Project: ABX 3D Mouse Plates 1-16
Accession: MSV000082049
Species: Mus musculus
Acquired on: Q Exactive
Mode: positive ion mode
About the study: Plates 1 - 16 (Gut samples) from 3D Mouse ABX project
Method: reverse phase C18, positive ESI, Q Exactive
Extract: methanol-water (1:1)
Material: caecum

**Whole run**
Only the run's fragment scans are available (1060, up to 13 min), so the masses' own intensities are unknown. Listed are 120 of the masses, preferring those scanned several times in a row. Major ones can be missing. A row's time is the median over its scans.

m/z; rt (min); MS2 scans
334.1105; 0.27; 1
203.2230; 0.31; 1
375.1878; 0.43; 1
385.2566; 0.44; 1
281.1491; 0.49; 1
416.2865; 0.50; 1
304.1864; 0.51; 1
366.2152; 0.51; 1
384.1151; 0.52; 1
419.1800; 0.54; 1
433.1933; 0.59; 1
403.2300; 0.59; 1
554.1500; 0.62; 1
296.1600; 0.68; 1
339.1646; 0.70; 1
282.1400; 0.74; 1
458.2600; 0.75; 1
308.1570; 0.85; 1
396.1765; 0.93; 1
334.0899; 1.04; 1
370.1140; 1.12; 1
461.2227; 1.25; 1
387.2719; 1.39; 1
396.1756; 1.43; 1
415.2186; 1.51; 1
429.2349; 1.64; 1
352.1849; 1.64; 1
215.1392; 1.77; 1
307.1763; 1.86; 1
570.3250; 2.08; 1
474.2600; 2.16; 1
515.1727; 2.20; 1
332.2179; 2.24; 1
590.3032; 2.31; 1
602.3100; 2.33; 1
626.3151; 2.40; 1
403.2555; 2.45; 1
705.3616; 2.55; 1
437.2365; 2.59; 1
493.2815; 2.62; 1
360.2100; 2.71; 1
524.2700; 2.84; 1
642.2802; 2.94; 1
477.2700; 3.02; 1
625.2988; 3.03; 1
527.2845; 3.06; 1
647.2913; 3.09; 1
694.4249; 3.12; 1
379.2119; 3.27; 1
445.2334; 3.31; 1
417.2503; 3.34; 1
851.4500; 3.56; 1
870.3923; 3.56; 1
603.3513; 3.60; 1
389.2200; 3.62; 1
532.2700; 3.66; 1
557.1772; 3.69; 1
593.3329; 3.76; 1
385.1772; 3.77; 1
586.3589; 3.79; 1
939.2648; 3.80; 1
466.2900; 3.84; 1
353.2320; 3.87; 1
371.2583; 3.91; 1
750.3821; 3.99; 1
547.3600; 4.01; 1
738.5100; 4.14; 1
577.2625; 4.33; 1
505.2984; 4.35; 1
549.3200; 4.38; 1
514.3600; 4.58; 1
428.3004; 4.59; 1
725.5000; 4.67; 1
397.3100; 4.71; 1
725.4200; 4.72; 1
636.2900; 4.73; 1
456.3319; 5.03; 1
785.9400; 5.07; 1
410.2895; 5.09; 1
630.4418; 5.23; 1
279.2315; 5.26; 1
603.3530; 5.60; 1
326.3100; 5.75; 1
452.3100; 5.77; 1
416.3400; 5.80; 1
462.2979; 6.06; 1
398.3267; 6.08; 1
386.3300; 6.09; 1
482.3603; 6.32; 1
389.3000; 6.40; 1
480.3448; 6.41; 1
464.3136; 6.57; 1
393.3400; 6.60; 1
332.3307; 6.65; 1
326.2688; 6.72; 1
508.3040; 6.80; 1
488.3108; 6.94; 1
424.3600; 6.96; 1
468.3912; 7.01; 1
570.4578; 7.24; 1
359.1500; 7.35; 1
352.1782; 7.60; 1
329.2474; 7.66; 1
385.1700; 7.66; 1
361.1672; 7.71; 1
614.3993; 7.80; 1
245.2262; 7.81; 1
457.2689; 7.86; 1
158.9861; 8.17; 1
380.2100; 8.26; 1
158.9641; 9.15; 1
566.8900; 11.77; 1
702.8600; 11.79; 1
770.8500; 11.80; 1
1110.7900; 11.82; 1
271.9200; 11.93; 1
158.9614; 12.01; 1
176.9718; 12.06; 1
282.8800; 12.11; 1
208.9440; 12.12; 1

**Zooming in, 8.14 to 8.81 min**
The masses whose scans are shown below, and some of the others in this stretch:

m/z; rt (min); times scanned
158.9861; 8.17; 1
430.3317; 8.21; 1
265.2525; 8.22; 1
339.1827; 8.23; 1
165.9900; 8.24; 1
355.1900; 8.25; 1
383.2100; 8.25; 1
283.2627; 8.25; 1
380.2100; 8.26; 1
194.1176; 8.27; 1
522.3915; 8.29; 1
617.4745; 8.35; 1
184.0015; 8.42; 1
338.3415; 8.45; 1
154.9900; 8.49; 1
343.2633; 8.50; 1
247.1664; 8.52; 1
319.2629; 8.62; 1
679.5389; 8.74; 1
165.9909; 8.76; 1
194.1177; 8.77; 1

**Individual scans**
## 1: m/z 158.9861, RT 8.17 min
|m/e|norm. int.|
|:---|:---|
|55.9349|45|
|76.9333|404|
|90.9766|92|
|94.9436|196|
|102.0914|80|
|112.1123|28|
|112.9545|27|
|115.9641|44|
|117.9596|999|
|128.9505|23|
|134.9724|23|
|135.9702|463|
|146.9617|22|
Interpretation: Reads as inorganic or metal-containing ion.

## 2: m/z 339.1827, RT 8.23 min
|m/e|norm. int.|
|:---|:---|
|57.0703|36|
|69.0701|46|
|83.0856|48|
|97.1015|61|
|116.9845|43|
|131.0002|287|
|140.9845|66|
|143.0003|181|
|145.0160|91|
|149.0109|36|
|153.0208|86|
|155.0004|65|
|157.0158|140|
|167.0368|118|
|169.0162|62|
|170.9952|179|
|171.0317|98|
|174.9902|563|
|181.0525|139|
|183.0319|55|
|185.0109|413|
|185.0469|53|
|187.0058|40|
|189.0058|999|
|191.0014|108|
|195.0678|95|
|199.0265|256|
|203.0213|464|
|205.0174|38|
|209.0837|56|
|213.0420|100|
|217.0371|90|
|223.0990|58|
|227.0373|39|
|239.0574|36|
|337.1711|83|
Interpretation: Likely nickel adduct ion: NiC18H33O2+.

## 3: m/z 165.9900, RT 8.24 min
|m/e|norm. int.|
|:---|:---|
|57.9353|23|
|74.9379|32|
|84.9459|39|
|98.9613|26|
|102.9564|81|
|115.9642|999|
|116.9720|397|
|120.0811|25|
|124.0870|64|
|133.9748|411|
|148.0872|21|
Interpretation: Reads as inorganic or metal-containing ion.

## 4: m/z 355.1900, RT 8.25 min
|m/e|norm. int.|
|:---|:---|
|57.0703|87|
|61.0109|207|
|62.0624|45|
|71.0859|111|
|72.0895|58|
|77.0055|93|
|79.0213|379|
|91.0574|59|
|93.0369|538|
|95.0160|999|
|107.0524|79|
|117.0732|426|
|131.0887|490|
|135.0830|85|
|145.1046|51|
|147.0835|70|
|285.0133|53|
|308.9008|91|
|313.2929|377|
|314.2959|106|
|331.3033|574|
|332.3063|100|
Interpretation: Best ion formula, uncertain: C22H27O4+. This spectrum alone may not be enough to confirm it. Much of the strong signal is not assigned to this ion.

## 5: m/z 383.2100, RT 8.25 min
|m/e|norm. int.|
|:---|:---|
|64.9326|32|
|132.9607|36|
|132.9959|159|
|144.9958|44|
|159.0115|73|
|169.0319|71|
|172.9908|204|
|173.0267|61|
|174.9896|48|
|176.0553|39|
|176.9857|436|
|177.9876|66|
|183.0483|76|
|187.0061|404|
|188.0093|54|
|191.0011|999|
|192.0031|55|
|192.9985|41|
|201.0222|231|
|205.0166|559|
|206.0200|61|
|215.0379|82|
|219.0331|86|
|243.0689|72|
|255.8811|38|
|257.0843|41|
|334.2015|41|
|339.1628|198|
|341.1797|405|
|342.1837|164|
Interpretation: Ranked ion formulas (unconfirmed): C17H35O7S+ 0.54. Top candidate: [M+H]+ of C17H34O7S. If C17H35O7S+: fragment formulas: 205.0166 C7H9O5S+, 201.0222 C8H9O4S+, 191.0011 C6H7O5S+, 187.0061 C7H7O4S+, 183.0483 C9H11O2S+, 176.9857 C5H5O5S+, 173.0267 C7H9O3S+, 172.9908 C6H5O4S+, 169.0319 C8H9O2S+, 159.0115 C6H7O3S+, 144.9958 C5H5O3S+, 132.9959 C4H5O3S+. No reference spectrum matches.

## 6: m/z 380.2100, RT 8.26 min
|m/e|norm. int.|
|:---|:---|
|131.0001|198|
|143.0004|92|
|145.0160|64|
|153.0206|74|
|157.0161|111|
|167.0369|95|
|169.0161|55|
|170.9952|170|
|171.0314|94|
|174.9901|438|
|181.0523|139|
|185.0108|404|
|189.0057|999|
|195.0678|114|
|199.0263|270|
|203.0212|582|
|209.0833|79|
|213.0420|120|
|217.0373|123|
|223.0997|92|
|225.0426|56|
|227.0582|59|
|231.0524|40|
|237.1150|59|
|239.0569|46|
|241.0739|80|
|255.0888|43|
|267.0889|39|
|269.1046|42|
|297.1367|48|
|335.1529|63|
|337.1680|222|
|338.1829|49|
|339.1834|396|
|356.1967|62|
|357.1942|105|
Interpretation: Reads as metal adduct ion.

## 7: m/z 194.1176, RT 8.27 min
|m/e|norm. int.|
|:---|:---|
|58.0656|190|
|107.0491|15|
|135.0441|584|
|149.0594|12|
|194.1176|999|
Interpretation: [M]+ of C11H16NO2; best candidate, uncertain: (4-carboxyphenyl)methyl-trimethylazanium, C[N+](C)(C)Cc1ccc(C(=O)O)cc1.
Chance of each structure for C11H16NO2 [M]+: 0.58 (4-carboxyphenyl)methyl-trimethylazanium, C[N+](C)(C)Cc1ccc(C(=O)O)cc1; 0.06 (3-carboxyphenyl)methyl-trimethylazanium, C[N+](C)(C)Cc1cccc(C(=O)O)c1; 0.36 something else
Annotated peaks: 194.1176: C11H16NO2+ (precursor); 135.0441: C8H7O2+ (C3H9N lost); 58.0656: C3H8N+ (C8H8O2 lost)

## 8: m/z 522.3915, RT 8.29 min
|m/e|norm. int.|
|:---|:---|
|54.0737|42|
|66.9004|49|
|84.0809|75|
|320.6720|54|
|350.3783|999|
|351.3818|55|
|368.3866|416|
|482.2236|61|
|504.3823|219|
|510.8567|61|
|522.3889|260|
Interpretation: Neutral losses: H2O to 504.3823. By mass alone: 84.0809 C5H10N+. Formula: undetermined. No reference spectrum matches.

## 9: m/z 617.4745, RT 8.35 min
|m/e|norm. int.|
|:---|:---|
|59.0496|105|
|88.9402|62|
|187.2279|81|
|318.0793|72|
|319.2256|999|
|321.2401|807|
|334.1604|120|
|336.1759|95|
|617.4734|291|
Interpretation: Likely formula C36H66O6 ([M+Na]+, ion C36H66NaO6+).
Annotated peaks: 617.4734: C36H66NaO6+ (precursor); 321.2401: C18H34NaO3+; 319.2256: C18H32NaO3+; 59.0496: C3H7O+

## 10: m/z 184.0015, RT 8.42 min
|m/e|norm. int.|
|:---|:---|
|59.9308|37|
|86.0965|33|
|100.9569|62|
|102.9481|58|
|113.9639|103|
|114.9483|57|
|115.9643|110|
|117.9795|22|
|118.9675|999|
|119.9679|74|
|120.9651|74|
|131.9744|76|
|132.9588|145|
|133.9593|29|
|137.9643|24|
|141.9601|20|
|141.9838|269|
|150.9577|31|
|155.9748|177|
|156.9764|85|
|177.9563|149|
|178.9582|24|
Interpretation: Reads as inorganic or metal-containing ion.

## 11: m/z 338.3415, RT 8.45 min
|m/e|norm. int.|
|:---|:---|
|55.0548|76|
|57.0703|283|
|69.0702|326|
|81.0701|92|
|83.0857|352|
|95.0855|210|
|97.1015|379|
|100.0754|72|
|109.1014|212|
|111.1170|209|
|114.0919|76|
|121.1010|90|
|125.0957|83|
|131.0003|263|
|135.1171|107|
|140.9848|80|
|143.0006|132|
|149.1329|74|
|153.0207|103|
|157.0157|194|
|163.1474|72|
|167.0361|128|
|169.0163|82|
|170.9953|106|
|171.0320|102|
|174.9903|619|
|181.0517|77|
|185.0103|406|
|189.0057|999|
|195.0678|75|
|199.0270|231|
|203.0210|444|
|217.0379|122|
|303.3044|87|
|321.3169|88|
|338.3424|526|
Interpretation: Ion formula C22H44NO+; adduct and structure open. Much of the strong signal is not assigned to this ion.

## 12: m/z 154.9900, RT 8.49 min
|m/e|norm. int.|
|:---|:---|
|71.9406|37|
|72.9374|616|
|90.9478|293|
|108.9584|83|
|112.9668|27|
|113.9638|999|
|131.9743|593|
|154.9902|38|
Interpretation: Reads as inorganic or metal-containing ion.

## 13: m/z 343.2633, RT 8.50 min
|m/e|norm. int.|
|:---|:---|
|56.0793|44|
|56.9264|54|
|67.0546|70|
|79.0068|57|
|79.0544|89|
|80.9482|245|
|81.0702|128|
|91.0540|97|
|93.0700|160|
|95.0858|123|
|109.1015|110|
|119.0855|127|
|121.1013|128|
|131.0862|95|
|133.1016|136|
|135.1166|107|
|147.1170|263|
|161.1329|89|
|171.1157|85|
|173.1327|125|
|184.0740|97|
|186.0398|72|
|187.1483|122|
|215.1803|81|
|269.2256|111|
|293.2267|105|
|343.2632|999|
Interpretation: By mass alone: 173.1327 C13H17+, 161.1329 C12H17+, 147.1170 C11H15+, 135.1166 C10H15+, 133.1016 C10H13+, 131.0862 C10H11+, 121.1013 C9H13+, 119.0855 C9H11+, 109.1015 C8H13+, 95.0858 C7H11+, 93.0700 C7H9+, 91.0540 C7H7+, 81.0702 C6H9+, 79.0544 C6H7+, 67.0546 C5H7+. Possible markers: 91.0540 (benzyl or tropylium). Formula: undetermined. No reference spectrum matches.

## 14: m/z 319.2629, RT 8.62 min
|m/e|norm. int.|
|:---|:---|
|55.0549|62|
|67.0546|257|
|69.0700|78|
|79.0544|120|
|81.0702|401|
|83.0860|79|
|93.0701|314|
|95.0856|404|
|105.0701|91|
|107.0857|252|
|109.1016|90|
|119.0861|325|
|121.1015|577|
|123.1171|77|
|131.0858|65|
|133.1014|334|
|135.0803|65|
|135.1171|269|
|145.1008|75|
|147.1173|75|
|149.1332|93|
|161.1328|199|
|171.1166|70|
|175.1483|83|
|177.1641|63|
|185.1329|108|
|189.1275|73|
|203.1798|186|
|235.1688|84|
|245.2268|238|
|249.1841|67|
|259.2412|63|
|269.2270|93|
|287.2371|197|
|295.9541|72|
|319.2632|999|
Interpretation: A weak lead: FA 20:3;O methyl ester, C21H36O3, [M+H-H2O]+.
Annotated peaks: 319.2632: C21H35O2+ (precursor); 287.2371: C20H31O+ (CH4O lost); 269.2270: C20H29+; 245.2268: C18H29+ (C3H6O2 lost); 235.1688: C15H23O2+ (C6H12 lost); 203.1798: C15H23+ (C6H12O2 lost); 189.1275: C13H17O+ (C8H18O lost); 177.1641: C13H21+ (C8H14O2 lost); 175.1483: C13H19+ (C8H16O2 lost); 171.1166: C13H15+; 161.1328: C12H17+ (C9H18O2 lost); 149.1332: C11H17+ (C10H18O2 lost); 147.1173: C11H15+ (C10H20O2 lost); 145.1008: C11H13+ (C10H22O2 lost); 135.1171: C10H15+ (C11H20O2 lost); 135.0803: C9H11O+ (C12H24O lost); 133.1014: C10H13+ (C11H22O2 lost); 131.0858: C10H11+ (C11H24O2 lost); 123.1171: C9H15+ (C12H20O2 lost); 121.1015: C9H13+ (C12H22O2 lost); 119.0861: C9H11+; 109.1016: C8H13+; 107.0857: C8H11+; 105.0701: C8H9+; 95.0856: C7H11+; 93.0701: C7H9+; 83.0860: C6H11+; 81.0702: C6H9+; 79.0544: C6H7+; 69.0700: C5H9+; 67.0546: C5H7+; 55.0549: C4H7+

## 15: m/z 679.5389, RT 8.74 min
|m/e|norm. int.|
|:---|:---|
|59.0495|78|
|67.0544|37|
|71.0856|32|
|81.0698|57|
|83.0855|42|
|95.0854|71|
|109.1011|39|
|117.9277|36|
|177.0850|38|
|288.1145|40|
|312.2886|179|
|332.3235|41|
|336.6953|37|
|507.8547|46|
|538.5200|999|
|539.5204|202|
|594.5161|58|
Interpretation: Likely formula C36H75N2O7P ([M+H]+, ion C36H76N2O7P+).
Annotated peaks: 538.5200: C34H68NO3+ (C2H8NO4P lost); 95.0854: C7H11+; 83.0855: C6H11+; 81.0698: C6H9+; 59.0495: C3H7O+

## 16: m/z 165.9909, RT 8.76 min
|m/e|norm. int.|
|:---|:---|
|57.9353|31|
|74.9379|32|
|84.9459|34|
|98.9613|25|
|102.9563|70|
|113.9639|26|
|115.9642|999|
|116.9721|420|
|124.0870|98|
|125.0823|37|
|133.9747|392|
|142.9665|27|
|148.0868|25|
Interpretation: Reads as inorganic or metal-containing ion.

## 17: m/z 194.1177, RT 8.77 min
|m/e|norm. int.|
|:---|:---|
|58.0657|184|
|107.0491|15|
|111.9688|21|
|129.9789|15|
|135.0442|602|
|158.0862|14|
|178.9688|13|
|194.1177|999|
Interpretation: [M]+ of C11H16NO2; best candidate, uncertain: (4-carboxyphenyl)methyl-trimethylazanium, C[N+](C)(C)Cc1ccc(C(=O)O)cc1.
Chance of each structure for C11H16NO2 [M]+: 0.58 (4-carboxyphenyl)methyl-trimethylazanium, C[N+](C)(C)Cc1ccc(C(=O)O)cc1; 0.06 (3-carboxyphenyl)methyl-trimethylazanium, C[N+](C)(C)Cc1cccc(C(=O)O)c1; 0.36 something else
Annotated peaks: 194.1177: C11H16NO2+ (precursor); 135.0442: C8H7O2+ (C3H9N lost); 58.0657: C3H8N+ (C8H8O2 lost)

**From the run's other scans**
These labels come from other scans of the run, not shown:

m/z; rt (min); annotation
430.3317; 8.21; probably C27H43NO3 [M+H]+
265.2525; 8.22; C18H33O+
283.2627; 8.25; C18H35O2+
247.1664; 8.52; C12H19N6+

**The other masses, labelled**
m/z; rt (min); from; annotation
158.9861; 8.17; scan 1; probably an inorganic or metal-containing ion
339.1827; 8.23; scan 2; probably a nickel adduct ion
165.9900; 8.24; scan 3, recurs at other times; probably an inorganic or metal-containing ion (perhaps background, or a peak's tail)
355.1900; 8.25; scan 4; tentatively C22H27O4+ (the spectrum may be mixed)
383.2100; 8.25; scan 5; no label
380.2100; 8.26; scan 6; probably a metal adduct ion
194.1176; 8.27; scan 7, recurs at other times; tentatively (4-carboxyphenyl)methyl-trimethylazanium, C11H16NO2 [M]+, usually a lab contaminant (perhaps background, or a peak's tail)
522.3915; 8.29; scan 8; no label
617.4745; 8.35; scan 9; probably C36H66O6 [M+Na]+
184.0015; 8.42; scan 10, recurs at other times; probably an inorganic or metal-containing ion (perhaps background, or a peak's tail)
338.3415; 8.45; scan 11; probably C22H44NO+ (the spectrum may be mixed)
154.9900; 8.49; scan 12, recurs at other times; probably an inorganic or metal-containing ion (perhaps background, or a peak's tail)
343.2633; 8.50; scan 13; no label
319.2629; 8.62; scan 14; tentatively FA 20:3;O methyl ester, C21H36O3 [M+H-H2O]+
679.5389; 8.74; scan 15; probably C36H75N2O7P [M+H]+
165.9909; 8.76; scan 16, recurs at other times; probably an inorganic or metal-containing ion (perhaps background, or a peak's tail)
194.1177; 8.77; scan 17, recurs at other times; tentatively (4-carboxyphenyl)methyl-trimethylazanium, C11H16NO2 [M]+, usually a lab contaminant (perhaps background, or a peak's tail)